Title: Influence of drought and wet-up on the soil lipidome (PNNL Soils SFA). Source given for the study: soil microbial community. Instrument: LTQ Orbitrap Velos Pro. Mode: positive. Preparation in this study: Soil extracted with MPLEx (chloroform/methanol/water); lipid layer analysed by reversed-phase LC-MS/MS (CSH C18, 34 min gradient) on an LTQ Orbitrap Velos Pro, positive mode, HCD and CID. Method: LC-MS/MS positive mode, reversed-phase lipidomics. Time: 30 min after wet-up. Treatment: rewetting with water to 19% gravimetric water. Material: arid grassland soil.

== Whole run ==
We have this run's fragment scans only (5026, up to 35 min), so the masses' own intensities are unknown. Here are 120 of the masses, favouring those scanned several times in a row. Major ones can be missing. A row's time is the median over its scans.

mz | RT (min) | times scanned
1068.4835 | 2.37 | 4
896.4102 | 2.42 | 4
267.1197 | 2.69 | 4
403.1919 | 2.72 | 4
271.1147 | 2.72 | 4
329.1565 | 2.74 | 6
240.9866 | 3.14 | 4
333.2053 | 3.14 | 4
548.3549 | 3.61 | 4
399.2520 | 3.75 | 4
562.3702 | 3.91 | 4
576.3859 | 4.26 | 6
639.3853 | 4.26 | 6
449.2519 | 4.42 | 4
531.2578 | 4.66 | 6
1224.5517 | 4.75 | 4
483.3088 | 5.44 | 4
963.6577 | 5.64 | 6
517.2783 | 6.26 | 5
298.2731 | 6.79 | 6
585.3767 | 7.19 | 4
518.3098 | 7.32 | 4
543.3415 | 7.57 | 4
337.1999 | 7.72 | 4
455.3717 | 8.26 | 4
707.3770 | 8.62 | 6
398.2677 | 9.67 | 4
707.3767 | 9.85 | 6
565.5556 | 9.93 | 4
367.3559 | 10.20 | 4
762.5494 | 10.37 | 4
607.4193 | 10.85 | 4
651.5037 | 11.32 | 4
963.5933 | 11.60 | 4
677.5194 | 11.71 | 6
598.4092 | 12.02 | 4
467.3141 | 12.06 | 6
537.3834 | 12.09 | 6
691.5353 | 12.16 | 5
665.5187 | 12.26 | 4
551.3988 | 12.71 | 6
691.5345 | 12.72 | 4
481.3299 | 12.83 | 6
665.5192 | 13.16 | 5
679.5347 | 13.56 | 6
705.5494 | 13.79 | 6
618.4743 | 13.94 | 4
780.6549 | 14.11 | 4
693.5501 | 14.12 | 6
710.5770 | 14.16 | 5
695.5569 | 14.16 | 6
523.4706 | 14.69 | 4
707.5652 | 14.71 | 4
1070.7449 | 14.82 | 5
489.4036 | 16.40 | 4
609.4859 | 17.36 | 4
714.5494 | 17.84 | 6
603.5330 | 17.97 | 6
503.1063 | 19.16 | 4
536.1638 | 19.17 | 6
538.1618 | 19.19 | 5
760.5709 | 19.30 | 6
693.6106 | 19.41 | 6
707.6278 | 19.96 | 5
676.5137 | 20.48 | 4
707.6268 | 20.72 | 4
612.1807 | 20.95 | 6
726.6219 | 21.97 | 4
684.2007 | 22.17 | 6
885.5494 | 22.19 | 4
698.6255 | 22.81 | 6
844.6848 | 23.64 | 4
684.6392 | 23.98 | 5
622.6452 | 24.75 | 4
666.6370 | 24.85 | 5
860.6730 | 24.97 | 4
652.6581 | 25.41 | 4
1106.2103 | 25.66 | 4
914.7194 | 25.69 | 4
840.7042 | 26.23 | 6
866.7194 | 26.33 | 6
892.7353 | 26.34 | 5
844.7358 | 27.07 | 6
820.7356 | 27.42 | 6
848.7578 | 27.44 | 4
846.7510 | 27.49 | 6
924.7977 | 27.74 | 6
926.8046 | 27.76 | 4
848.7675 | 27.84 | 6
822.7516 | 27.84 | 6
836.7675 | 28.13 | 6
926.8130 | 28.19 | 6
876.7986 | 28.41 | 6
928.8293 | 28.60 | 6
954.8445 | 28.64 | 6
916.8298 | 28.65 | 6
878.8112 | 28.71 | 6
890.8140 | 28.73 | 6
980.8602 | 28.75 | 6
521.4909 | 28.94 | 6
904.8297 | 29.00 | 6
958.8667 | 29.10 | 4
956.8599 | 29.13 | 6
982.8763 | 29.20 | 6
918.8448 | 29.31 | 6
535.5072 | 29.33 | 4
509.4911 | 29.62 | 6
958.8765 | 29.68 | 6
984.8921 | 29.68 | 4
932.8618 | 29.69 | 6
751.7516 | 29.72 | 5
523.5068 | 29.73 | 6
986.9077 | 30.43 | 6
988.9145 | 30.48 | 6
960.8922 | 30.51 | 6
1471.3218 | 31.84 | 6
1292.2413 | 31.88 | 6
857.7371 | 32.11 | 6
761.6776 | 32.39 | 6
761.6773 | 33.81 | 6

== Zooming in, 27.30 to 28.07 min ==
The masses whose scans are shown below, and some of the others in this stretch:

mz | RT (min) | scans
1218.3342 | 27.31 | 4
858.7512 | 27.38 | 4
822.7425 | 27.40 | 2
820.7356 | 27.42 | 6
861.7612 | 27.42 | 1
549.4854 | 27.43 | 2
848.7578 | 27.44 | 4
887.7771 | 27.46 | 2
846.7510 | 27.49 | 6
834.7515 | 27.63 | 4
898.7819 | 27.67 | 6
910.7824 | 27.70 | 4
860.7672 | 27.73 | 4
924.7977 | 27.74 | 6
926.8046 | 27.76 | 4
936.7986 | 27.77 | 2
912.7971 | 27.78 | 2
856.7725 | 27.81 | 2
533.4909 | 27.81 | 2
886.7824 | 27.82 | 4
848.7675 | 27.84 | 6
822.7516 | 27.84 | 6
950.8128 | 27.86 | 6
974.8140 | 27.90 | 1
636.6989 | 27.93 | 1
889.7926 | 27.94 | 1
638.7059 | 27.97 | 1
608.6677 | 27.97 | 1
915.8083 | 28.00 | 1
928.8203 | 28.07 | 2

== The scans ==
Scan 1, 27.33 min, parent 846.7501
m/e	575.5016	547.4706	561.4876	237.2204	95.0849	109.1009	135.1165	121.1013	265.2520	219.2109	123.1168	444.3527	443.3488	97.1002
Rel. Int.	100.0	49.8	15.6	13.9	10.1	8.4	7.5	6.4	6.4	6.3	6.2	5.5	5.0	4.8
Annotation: [M+NH4]+ of TG 50:3, C53H96O6 (rule-based lipid annotation).
Peak formulas, by exact mass:
  m/z 95.0849 C7H11+
  m/z 97.1002 C7H13+
  m/z 109.1009 C8H13+
  m/z 121.1013 C9H13+
  m/z 123.1168 C9H15+
  m/z 135.1165 C10H15+
  m/z 219.2109 C16H27+
  m/z 237.2204 C16H29O+
  m/z 265.2520 C18H33O+
  m/z 443.3488 C29H47O3+
  m/z 547.4706 C35H63O4+
  m/z 561.4876 C36H65O4+
  m/z 575.5016 C37H67O4+

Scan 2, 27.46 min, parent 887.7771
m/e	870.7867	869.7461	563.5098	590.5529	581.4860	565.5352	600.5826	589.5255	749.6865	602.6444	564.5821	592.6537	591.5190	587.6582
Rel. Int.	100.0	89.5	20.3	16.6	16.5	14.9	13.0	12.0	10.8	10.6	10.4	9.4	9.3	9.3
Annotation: Ion formula probably C55H103N2O6+. Another ion of the same compound would help confirm this. (p = 0.71).
Peak formulas, by exact mass:
  m/z 565.5352 C40H69O+
  m/z 581.4860 C34H65N2O5+
  m/z 600.5826 C41H76O2+•
  m/z 869.7461 C55H99NO6+•

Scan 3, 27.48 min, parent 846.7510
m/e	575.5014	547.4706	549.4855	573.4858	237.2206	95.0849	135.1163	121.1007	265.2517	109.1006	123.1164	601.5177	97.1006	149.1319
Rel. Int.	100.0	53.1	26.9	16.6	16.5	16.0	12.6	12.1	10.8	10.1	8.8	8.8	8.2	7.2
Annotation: Level 3: TG 50:3 | C53H96O6 | [M+NH4]+.
Peak formulas, by exact mass:
  m/z 95.0849 C7H11+
  m/z 97.1006 C7H13+
  m/z 109.1006 C8H13+
  m/z 121.1007 C9H13+
  m/z 123.1164 C9H15+
  m/z 135.1163 C10H15+
  m/z 149.1319 C11H17+
  m/z 237.2206 C16H29O+
  m/z 265.2517 C18H33O+
  m/z 547.4706 C35H63O4+
  m/z 549.4855 C35H65O4+
  m/z 573.4858 C37H65O4+
  m/z 575.5014 C37H67O4+
  m/z 601.5177 C39H69O4+

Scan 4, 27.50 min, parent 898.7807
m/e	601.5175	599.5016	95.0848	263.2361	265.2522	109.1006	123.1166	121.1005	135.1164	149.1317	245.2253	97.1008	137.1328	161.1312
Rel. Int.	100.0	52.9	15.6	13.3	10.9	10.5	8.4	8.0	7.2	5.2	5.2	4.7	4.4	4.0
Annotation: triacylglycerol; TG 54:5; C57H100O6; [M+NH4]+.
Peak formulas, by exact mass:
  m/z 95.0848 C7H11+
  m/z 97.1008 C7H13+
  m/z 109.1006 C8H13+
  m/z 121.1005 C9H13+
  m/z 123.1166 C9H15+
  m/z 135.1164 C10H15+
  m/z 137.1328 C10H17+
  m/z 149.1317 C11H17+
  m/z 161.1312 C12H17+
  m/z 245.2253 C18H29+
  m/z 263.2361 C18H31O+
  m/z 265.2522 C18H33O+
  m/z 599.5016 C39H67O4+
  m/z 601.5175 C39H69O4+

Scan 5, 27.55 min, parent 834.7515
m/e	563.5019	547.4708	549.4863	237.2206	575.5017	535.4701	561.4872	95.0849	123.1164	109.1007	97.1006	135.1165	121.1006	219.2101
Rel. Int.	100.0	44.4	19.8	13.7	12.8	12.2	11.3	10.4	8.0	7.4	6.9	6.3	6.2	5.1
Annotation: Level 3: TG 49:2 | C52H96O6 | [M+NH4]+.
Peak formulas, by exact mass:
  m/z 95.0849 C7H11+
  m/z 97.1006 C7H13+
  m/z 109.1007 C8H13+
  m/z 121.1006 C9H13+
  m/z 123.1164 C9H15+
  m/z 135.1165 C10H15+
  m/z 219.2101 C16H27+
  m/z 237.2206 C16H29O+
  m/z 535.4701 C34H63O4+
  m/z 547.4708 C35H63O4+
  m/z 549.4863 C35H65O4+
  m/z 561.4872 C36H65O4+
  m/z 563.5019 C36H67O4+
  m/z 575.5017 C37H67O4+

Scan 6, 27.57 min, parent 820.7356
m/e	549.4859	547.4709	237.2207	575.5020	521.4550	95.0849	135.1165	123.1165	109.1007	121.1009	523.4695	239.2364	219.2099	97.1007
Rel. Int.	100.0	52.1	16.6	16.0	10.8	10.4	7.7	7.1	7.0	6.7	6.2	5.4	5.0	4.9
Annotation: triacylglycerol; TG 48:2; C51H94O6; [M+NH4]+.
Peak formulas, by exact mass:
  m/z 95.0849 C7H11+
  m/z 97.1007 C7H13+
  m/z 109.1007 C8H13+
  m/z 121.1009 C9H13+
  m/z 123.1165 C9H15+
  m/z 135.1165 C10H15+
  m/z 219.2099 C16H27+
  m/z 237.2207 C16H29O+
  m/z 239.2364 C16H31O+
  m/z 521.4550 C33H61O4+
  m/z 523.4695 C33H63O4+
  m/z 547.4709 C35H63O4+
  m/z 549.4859 C35H65O4+
  m/z 575.5020 C37H67O4+

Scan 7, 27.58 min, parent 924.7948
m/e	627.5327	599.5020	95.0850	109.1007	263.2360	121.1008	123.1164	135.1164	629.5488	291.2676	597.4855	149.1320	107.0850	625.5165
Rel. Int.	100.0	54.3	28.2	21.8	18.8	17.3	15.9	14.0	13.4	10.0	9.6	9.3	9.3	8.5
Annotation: Level 3: TG 56:6 | C59H102O6 | [M+NH4]+. Sum composition; the individual chains are not resolved.
Peak formulas, by exact mass:
  m/z 95.0850 C7H11+
  m/z 107.0850 C8H11+
  m/z 109.1007 C8H13+
  m/z 121.1008 C9H13+
  m/z 123.1164 C9H15+
  m/z 135.1164 C10H15+
  m/z 149.1320 C11H17+
  m/z 263.2360 C18H31O+
  m/z 291.2676 C20H35O+
  m/z 597.4855 C39H65O4+
  m/z 599.5020 C39H67O4+
  m/z 625.5165 C41H69O4+
  m/z 627.5327 C41H71O4+
  m/z 629.5488 C41H73O4+

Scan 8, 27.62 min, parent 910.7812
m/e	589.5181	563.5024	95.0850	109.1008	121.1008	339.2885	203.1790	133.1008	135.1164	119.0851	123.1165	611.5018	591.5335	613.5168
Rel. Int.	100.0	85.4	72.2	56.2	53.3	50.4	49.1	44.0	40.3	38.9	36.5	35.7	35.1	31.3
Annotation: Level 3: TG 55:6 | C58H100O6 | [M+NH4]+.
Peak formulas, by exact mass:
  m/z 95.0850 C7H11+
  m/z 109.1008 C8H13+
  m/z 119.0851 C9H11+
  m/z 121.1008 C9H13+
  m/z 123.1165 C9H15+
  m/z 133.1008 C10H13+
  m/z 135.1164 C10H15+
  m/z 203.1790 C15H23+
  m/z 339.2885 C21H39O3+
  m/z 563.5024 C36H67O4+
  m/z 589.5181 C38H69O4+
  m/z 591.5335 C38H71O4+
  m/z 611.5018 C40H67O4+
  m/z 613.5168 C40H69O4+

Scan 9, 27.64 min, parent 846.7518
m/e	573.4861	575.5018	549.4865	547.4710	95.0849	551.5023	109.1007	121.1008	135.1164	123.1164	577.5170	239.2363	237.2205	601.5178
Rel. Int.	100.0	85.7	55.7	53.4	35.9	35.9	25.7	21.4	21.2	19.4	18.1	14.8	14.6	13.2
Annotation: Lipid: TG 50:3 (C53H96O6, [M+NH4]+).
Peak formulas, by exact mass:
  m/z 95.0849 C7H11+
  m/z 109.1007 C8H13+
  m/z 121.1008 C9H13+
  m/z 123.1164 C9H15+
  m/z 135.1164 C10H15+
  m/z 237.2205 C16H29O+
  m/z 239.2363 C16H31O+
  m/z 547.4710 C35H63O4+
  m/z 549.4865 C35H65O4+
  m/z 551.5023 C35H67O4+
  m/z 573.4861 C37H65O4+
  m/z 575.5018 C37H67O4+
  m/z 577.5170 C37H69O4+
  m/z 601.5178 C39H69O4+

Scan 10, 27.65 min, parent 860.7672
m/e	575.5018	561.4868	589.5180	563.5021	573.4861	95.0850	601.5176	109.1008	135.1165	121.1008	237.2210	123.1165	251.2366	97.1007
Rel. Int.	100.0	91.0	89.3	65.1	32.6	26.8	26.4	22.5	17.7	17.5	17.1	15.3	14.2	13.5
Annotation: [M+NH4]+ of TG 51:3, C54H98O6 (rule-based lipid annotation).
Peak formulas, by exact mass:
  m/z 95.0850 C7H11+
  m/z 97.1007 C7H13+
  m/z 109.1008 C8H13+
  m/z 121.1008 C9H13+
  m/z 123.1165 C9H15+
  m/z 135.1165 C10H15+
  m/z 237.2210 C16H29O+
  m/z 251.2366 C17H31O+
  m/z 561.4868 C36H65O4+
  m/z 563.5021 C36H67O4+
  m/z 573.4861 C37H65O4+
  m/z 575.5018 C37H67O4+
  m/z 589.5180 C38H69O4+
  m/z 601.5176 C39H69O4+

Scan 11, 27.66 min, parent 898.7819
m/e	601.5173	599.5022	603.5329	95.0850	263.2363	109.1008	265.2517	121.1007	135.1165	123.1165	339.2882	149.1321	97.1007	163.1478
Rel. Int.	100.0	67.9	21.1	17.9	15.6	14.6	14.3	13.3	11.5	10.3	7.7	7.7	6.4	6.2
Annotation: [M+NH4]+ of TG 54:5, C57H100O6 (rule-based lipid annotation).
Peak formulas, by exact mass:
  m/z 95.0850 C7H11+
  m/z 97.1007 C7H13+
  m/z 109.1008 C8H13+
  m/z 121.1007 C9H13+
  m/z 123.1165 C9H15+
  m/z 135.1165 C10H15+
  m/z 149.1321 C11H17+
  m/z 163.1478 C12H19+
  m/z 263.2363 C18H31O+
  m/z 265.2517 C18H33O+
  m/z 339.2882 C21H39O3+
  m/z 599.5022 C39H67O4+
  m/z 601.5173 C39H69O4+
  m/z 603.5329 C39H71O4+

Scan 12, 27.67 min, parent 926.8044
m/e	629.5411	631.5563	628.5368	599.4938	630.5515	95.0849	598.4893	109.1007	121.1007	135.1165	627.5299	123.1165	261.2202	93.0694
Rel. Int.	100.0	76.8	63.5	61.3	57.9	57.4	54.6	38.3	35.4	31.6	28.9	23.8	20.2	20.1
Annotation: Ion formula C59H106NO6+; adduct and structure open. What was isolated is the M+2 isotope of that ion.

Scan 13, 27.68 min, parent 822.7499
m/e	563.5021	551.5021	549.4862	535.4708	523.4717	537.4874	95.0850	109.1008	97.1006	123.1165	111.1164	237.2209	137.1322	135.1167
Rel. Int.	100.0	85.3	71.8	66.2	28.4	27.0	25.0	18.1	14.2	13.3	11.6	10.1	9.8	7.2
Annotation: [M+NH4]+ of TG 48:1, C51H96O6 (rule-based lipid annotation). Only the total of carbons and double bonds is known.
Peak formulas, by exact mass:
  m/z 95.0850 C7H11+
  m/z 97.1006 C7H13+
  m/z 109.1008 C8H13+
  m/z 111.1164 C8H15+
  m/z 123.1165 C9H15+
  m/z 135.1167 C10H15+
  m/z 137.1322 C10H17+
  m/z 237.2209 C16H29O+
  m/z 523.4717 C33H63O4+
  m/z 535.4708 C34H63O4+
  m/z 537.4874 C34H65O4+
  m/z 549.4862 C35H65O4+
  m/z 551.5021 C35H67O4+
  m/z 563.5021 C36H67O4+

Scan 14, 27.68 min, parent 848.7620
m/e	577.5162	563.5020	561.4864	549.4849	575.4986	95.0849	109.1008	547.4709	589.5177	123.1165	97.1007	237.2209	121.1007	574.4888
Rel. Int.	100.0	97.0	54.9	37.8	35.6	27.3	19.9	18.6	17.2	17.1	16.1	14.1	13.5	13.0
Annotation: Likely formula C53H98O6 ([M+NH4]+, ion C53H102NO6+). (p = 0.95).
Peak formulas, by exact mass:
  m/z 95.0849 C7H11+
  m/z 97.1007 C7H13+
  m/z 109.1008 C8H13+
  m/z 121.1007 C9H13+
  m/z 123.1165 C9H15+
  m/z 237.2209 C16H29O+
  m/z 547.4709 C35H63O4+
  m/z 549.4849 C35H65O4+
  m/z 561.4864 C36H65O4+
  m/z 563.5020 C36H67O4+
  m/z 575.4986 C37H67O4+
  m/z 577.5162 C37H69O4+
  m/z 589.5177 C38H69O4+

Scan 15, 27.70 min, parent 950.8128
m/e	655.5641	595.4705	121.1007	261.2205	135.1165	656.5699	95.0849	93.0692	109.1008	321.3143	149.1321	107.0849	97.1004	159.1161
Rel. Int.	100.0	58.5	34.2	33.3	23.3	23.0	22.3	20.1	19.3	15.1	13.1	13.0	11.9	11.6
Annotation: Level 3: TG 58:7 | C61H104O6 | [M+NH4]+. Sum composition; the individual chains are not resolved.
Peak formulas, by exact mass:
  m/z 93.0692 C7H9+
  m/z 95.0849 C7H11+
  m/z 97.1004 C7H13+
  m/z 107.0849 C8H11+
  m/z 109.1008 C8H13+
  m/z 121.1007 C9H13+
  m/z 135.1165 C10H15+
  m/z 149.1321 C11H17+
  m/z 159.1161 C12H15+
  m/z 261.2205 C18H29O+
  m/z 321.3143 C22H41O+
  m/z 595.4705 C39H63O4+
  m/z 655.5641 C43H75O4+

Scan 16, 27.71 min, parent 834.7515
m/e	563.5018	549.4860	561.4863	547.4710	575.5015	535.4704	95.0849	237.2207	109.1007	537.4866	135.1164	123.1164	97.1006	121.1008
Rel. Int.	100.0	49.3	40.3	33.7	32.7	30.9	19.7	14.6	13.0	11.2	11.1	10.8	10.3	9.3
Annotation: triacylglycerol; TG 49:2; C52H96O6; [M+NH4]+.
Peak formulas, by exact mass:
  m/z 95.0849 C7H11+
  m/z 97.1006 C7H13+
  m/z 109.1007 C8H13+
  m/z 121.1008 C9H13+
  m/z 123.1164 C9H15+
  m/z 135.1164 C10H15+
  m/z 237.2207 C16H29O+
  m/z 535.4704 C34H63O4+
  m/z 537.4866 C34H65O4+
  m/z 547.4710 C35H63O4+
  m/z 549.4860 C35H65O4+
  m/z 561.4863 C36H65O4+
  m/z 563.5018 C36H67O4+
  m/z 575.5015 C37H67O4+

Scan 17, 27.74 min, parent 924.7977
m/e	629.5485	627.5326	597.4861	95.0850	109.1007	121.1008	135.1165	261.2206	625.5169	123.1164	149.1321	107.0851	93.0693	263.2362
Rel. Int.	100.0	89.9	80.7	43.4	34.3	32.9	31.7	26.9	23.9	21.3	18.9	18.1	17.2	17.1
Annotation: Level 3: TG 56:6 | C59H102O6 | [M+NH4]+.
Peak formulas, by exact mass:
  m/z 93.0693 C7H9+
  m/z 95.0850 C7H11+
  m/z 107.0851 C8H11+
  m/z 109.1007 C8H13+
  m/z 121.1008 C9H13+
  m/z 123.1164 C9H15+
  m/z 135.1165 C10H15+
  m/z 149.1321 C11H17+
  m/z 261.2206 C18H29O+
  m/z 263.2362 C18H31O+
  m/z 597.4861 C39H65O4+
  m/z 625.5169 C41H69O4+
  m/z 627.5326 C41H71O4+
  m/z 629.5485 C41H73O4+

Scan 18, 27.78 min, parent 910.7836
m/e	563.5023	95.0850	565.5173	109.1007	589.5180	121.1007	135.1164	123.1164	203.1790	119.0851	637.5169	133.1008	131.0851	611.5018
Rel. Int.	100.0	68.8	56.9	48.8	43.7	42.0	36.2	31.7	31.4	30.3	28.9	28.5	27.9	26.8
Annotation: triacylglycerol; TG 55:6; C58H100O6; [M+NH4]+.
Peak formulas, by exact mass:
  m/z 95.0850 C7H11+
  m/z 109.1007 C8H13+
  m/z 119.0851 C9H11+
  m/z 121.1007 C9H13+
  m/z 123.1164 C9H15+
  m/z 131.0851 C10H11+
  m/z 133.1008 C10H13+
  m/z 135.1164 C10H15+
  m/z 203.1790 C15H23+
  m/z 563.5023 C36H67O4+
  m/z 565.5173 C36H69O4+
  m/z 589.5180 C38H69O4+
  m/z 611.5018 C40H67O4+
  m/z 637.5169 C42H69O4+

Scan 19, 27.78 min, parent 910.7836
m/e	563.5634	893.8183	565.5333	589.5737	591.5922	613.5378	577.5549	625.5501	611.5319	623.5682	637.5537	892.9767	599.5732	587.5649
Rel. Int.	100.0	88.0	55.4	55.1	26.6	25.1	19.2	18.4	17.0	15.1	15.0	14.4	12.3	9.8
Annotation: Ion formula C58H104NO6+; adduct and structure open. (p = 0.91).
Peak formulas, by exact mass:
  m/z 565.5333 C40H69O+
  m/z 577.5549 C38H73O3+
  m/z 599.5732 C41H75O2+
  m/z 613.5378 C37H73O6+
  m/z 637.5537 C43H73O3+

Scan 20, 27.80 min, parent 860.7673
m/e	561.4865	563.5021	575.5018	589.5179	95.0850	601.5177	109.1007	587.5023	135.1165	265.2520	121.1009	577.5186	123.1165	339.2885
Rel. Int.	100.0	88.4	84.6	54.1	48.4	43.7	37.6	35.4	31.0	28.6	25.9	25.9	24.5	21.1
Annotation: Lipid: TG 51:3 (C54H98O6, [M+NH4]+).
Peak formulas, by exact mass:
  m/z 95.0850 C7H11+
  m/z 109.1007 C8H13+
  m/z 121.1009 C9H13+
  m/z 123.1165 C9H15+
  m/z 135.1165 C10H15+
  m/z 265.2520 C18H33O+
  m/z 339.2885 C21H39O3+
  m/z 561.4865 C36H65O4+
  m/z 563.5021 C36H67O4+
  m/z 575.5018 C37H67O4+
  m/z 577.5186 C37H69O4+
  m/z 587.5023 C38H67O4+
  m/z 589.5179 C38H69O4+
  m/z 601.5177 C39H69O4+

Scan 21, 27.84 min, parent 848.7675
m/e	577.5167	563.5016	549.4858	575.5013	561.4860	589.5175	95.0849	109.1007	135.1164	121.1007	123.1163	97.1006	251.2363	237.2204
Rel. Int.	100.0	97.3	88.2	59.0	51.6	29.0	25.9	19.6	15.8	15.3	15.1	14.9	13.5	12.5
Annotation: Lipid: TG 50:2 (C53H98O6, [M+NH4]+).
Peak formulas, by exact mass:
  m/z 95.0849 C7H11+
  m/z 97.1006 C7H13+
  m/z 109.1007 C8H13+
  m/z 121.1007 C9H13+
  m/z 123.1163 C9H15+
  m/z 135.1164 C10H15+
  m/z 237.2204 C16H29O+
  m/z 251.2363 C17H31O+
  m/z 549.4858 C35H65O4+
  m/z 561.4860 C36H65O4+
  m/z 563.5016 C36H67O4+
  m/z 575.5013 C37H67O4+
  m/z 577.5167 C37H69O4+
  m/z 589.5175 C38H69O4+

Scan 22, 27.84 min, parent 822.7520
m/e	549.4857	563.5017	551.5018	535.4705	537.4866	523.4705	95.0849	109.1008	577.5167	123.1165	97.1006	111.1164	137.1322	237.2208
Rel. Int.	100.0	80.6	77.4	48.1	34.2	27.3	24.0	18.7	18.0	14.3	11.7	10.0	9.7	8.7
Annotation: Level 3: TG 48:1 | C51H96O6 | [M+NH4]+. Sum composition; the individual chains are not resolved.
Peak formulas, by exact mass:
  m/z 95.0849 C7H11+
  m/z 97.1006 C7H13+
  m/z 109.1008 C8H13+
  m/z 111.1164 C8H15+
  m/z 123.1165 C9H15+
  m/z 137.1322 C10H17+
  m/z 237.2208 C16H29O+
  m/z 523.4705 C33H63O4+
  m/z 535.4705 C34H63O4+
  m/z 537.4866 C34H65O4+
  m/z 549.4857 C35H65O4+
  m/z 551.5018 C35H67O4+
  m/z 563.5017 C36H67O4+
  m/z 577.5167 C37H69O4+

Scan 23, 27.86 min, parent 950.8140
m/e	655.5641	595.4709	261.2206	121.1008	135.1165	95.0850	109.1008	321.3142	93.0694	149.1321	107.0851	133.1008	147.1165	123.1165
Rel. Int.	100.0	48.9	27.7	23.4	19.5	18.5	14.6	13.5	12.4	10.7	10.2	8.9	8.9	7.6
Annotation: [M+NH4]+ of TG 58:7, C61H104O6 (rule-based lipid annotation).
Peak formulas, by exact mass:
  m/z 93.0694 C7H9+
  m/z 95.0850 C7H11+
  m/z 107.0851 C8H11+
  m/z 109.1008 C8H13+
  m/z 121.1008 C9H13+
  m/z 123.1165 C9H15+
  m/z 133.1008 C10H13+
  m/z 135.1165 C10H15+
  m/z 147.1165 C11H15+
  m/z 149.1321 C11H17+
  m/z 261.2206 C18H29O+
  m/z 321.3142 C22H41O+
  m/z 595.4709 C39H63O4+
  m/z 655.5641 C43H75O4+

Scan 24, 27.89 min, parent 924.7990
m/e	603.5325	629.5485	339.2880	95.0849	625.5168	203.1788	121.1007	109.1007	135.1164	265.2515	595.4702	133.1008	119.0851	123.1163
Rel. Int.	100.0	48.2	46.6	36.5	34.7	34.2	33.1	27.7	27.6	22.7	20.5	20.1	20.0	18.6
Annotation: triacylglycerol; TG 56:6; C59H102O6; [M+NH4]+.
Peak formulas, by exact mass:
  m/z 95.0849 C7H11+
  m/z 109.1007 C8H13+
  m/z 119.0851 C9H11+
  m/z 121.1007 C9H13+
  m/z 123.1163 C9H15+
  m/z 133.1008 C10H13+
  m/z 135.1164 C10H15+
  m/z 203.1788 C15H23+
  m/z 265.2515 C18H33O+
  m/z 339.2880 C21H39O3+
  m/z 595.4702 C39H63O4+
  m/z 603.5325 C39H71O4+
  m/z 625.5168 C41H69O4+
  m/z 629.5485 C41H73O4+

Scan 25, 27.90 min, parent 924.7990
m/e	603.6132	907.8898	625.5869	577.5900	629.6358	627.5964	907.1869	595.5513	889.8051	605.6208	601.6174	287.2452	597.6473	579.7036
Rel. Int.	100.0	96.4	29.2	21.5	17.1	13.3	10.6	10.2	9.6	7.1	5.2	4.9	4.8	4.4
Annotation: Ion formula probably C59H106NO6+.

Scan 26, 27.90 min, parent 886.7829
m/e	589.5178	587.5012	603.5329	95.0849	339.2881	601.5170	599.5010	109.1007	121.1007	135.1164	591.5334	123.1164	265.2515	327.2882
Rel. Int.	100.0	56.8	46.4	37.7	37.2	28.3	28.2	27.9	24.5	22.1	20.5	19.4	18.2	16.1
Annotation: Level 3: TG 53:4 | C56H100O6 | [M+NH4]+.
Peak formulas, by exact mass:
  m/z 95.0849 C7H11+
  m/z 109.1007 C8H13+
  m/z 121.1007 C9H13+
  m/z 123.1164 C9H15+
  m/z 135.1164 C10H15+
  m/z 265.2515 C18H33O+
  m/z 327.2882 C20H39O3+
  m/z 339.2881 C21H39O3+
  m/z 587.5012 C38H67O4+
  m/z 589.5178 C38H69O4+
  m/z 591.5334 C38H71O4+
  m/z 599.5010 C39H67O4+
  m/z 601.5170 C39H69O4+
  m/z 603.5329 C39H71O4+

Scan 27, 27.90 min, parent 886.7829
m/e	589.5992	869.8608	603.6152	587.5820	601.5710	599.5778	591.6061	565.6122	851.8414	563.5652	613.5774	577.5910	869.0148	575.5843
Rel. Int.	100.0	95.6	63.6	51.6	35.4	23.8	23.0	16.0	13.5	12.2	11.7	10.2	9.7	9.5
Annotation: Ion formula probably C56H104NO6+.

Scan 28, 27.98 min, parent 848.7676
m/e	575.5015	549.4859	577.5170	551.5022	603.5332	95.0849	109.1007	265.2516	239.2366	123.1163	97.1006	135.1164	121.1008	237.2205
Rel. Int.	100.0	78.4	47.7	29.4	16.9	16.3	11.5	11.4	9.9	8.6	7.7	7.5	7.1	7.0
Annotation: [M+NH4]+ of TG 50:2, C53H98O6 (rule-based lipid annotation).
Peak formulas, by exact mass:
  m/z 95.0849 C7H11+
  m/z 97.1006 C7H13+
  m/z 109.1007 C8H13+
  m/z 121.1008 C9H13+
  m/z 123.1163 C9H15+
  m/z 135.1164 C10H15+
  m/z 237.2205 C16H29O+
  m/z 239.2366 C16H31O+
  m/z 265.2516 C18H33O+
  m/z 549.4859 C35H65O4+
  m/z 551.5022 C35H67O4+
  m/z 575.5015 C37H67O4+
  m/z 577.5170 C37H69O4+
  m/z 603.5332 C39H71O4+

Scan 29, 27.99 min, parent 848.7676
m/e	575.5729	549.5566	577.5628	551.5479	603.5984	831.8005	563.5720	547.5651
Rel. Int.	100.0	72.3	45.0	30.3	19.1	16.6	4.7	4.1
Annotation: Ion formula probably C53H102NO6+. (p = 0.50).
Peak formulas, by exact mass:
  m/z 549.5566 C37H73O2+
  m/z 563.5720 C38H75O2+
  m/z 575.5729 C39H75O2+

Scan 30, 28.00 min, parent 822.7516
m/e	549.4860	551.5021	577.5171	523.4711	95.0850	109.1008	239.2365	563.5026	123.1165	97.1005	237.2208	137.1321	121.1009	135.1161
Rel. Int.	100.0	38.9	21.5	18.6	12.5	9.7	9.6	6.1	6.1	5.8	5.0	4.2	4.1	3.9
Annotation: triacylglycerol; TG 48:1; C51H96O6; [M+NH4]+. Only the total of carbons and double bonds is known.
Peak formulas, by exact mass:
  m/z 95.0850 C7H11+
  m/z 97.1005 C7H13+
  m/z 109.1008 C8H13+
  m/z 121.1009 C9H13+
  m/z 123.1165 C9H15+
  m/z 137.1321 C10H17+
  m/z 237.2208 C16H29O+
  m/z 239.2365 C16H31O+
  m/z 523.4711 C33H63O4+
  m/z 549.4860 C35H65O4+
  m/z 551.5021 C35H67O4+
  m/z 563.5026 C36H67O4+
  m/z 577.5171 C37H69O4+

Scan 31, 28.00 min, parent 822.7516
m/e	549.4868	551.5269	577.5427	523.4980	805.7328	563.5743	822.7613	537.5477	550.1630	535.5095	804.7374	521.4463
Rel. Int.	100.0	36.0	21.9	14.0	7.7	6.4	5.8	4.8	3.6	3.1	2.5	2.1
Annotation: Ion formula C51H100NO6+; adduct and structure open. This scan alone may not settle the call. (p = 0.98).
Peak formulas, by exact mass:
  m/z 549.4868 C35H65O4+
  m/z 563.5743 C38H75O2+
  m/z 822.7613 C51H100NO6+ precursor

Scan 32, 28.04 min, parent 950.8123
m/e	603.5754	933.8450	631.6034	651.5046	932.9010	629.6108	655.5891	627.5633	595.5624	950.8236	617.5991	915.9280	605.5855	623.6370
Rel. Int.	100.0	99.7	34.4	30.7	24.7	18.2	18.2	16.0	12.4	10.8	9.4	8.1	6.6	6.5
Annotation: Ion formula probably C61H108NO6+.

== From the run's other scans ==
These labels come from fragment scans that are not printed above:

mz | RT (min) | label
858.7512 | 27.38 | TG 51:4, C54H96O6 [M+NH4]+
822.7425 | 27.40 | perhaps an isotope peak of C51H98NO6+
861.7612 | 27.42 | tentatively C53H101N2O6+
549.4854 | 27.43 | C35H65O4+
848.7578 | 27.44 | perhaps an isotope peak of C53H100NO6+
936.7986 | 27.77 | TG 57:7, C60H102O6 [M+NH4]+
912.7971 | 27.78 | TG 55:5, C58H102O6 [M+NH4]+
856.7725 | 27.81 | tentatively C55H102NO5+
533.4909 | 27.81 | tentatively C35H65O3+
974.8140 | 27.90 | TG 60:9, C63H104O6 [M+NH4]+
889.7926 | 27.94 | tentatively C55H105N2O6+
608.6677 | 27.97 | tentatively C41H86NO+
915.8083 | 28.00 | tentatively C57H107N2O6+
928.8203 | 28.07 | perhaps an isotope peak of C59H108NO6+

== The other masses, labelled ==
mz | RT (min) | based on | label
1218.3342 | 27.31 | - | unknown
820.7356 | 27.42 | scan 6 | TG 48:2, C51H94O6 [M+NH4]+
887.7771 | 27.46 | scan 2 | tentatively C55H103N2O6+
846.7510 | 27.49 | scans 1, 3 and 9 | TG 50:3, C53H96O6 [M+NH4]+
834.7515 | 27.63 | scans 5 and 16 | TG 49:2, C52H96O6 [M+NH4]+
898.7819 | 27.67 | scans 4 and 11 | TG 54:5, C57H100O6 [M+NH4]+
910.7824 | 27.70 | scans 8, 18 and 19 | TG 55:6, C58H100O6 [M+NH4]+
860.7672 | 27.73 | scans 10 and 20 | TG 51:3, C54H98O6 [M+NH4]+
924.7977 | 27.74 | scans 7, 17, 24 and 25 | TG 56:6, C59H102O6 [M+NH4]+
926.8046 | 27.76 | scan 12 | perhaps an isotope peak of C59H106NO6+
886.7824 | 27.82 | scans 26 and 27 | TG 53:4, C56H100O6 [M+NH4]+
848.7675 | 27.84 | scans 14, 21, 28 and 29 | TG 50:2, C53H98O6 [M+NH4]+
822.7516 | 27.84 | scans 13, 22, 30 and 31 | TG 48:1, C51H96O6 [M+NH4]+
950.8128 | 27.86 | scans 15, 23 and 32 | TG 58:7, C61H104O6 [M+NH4]+
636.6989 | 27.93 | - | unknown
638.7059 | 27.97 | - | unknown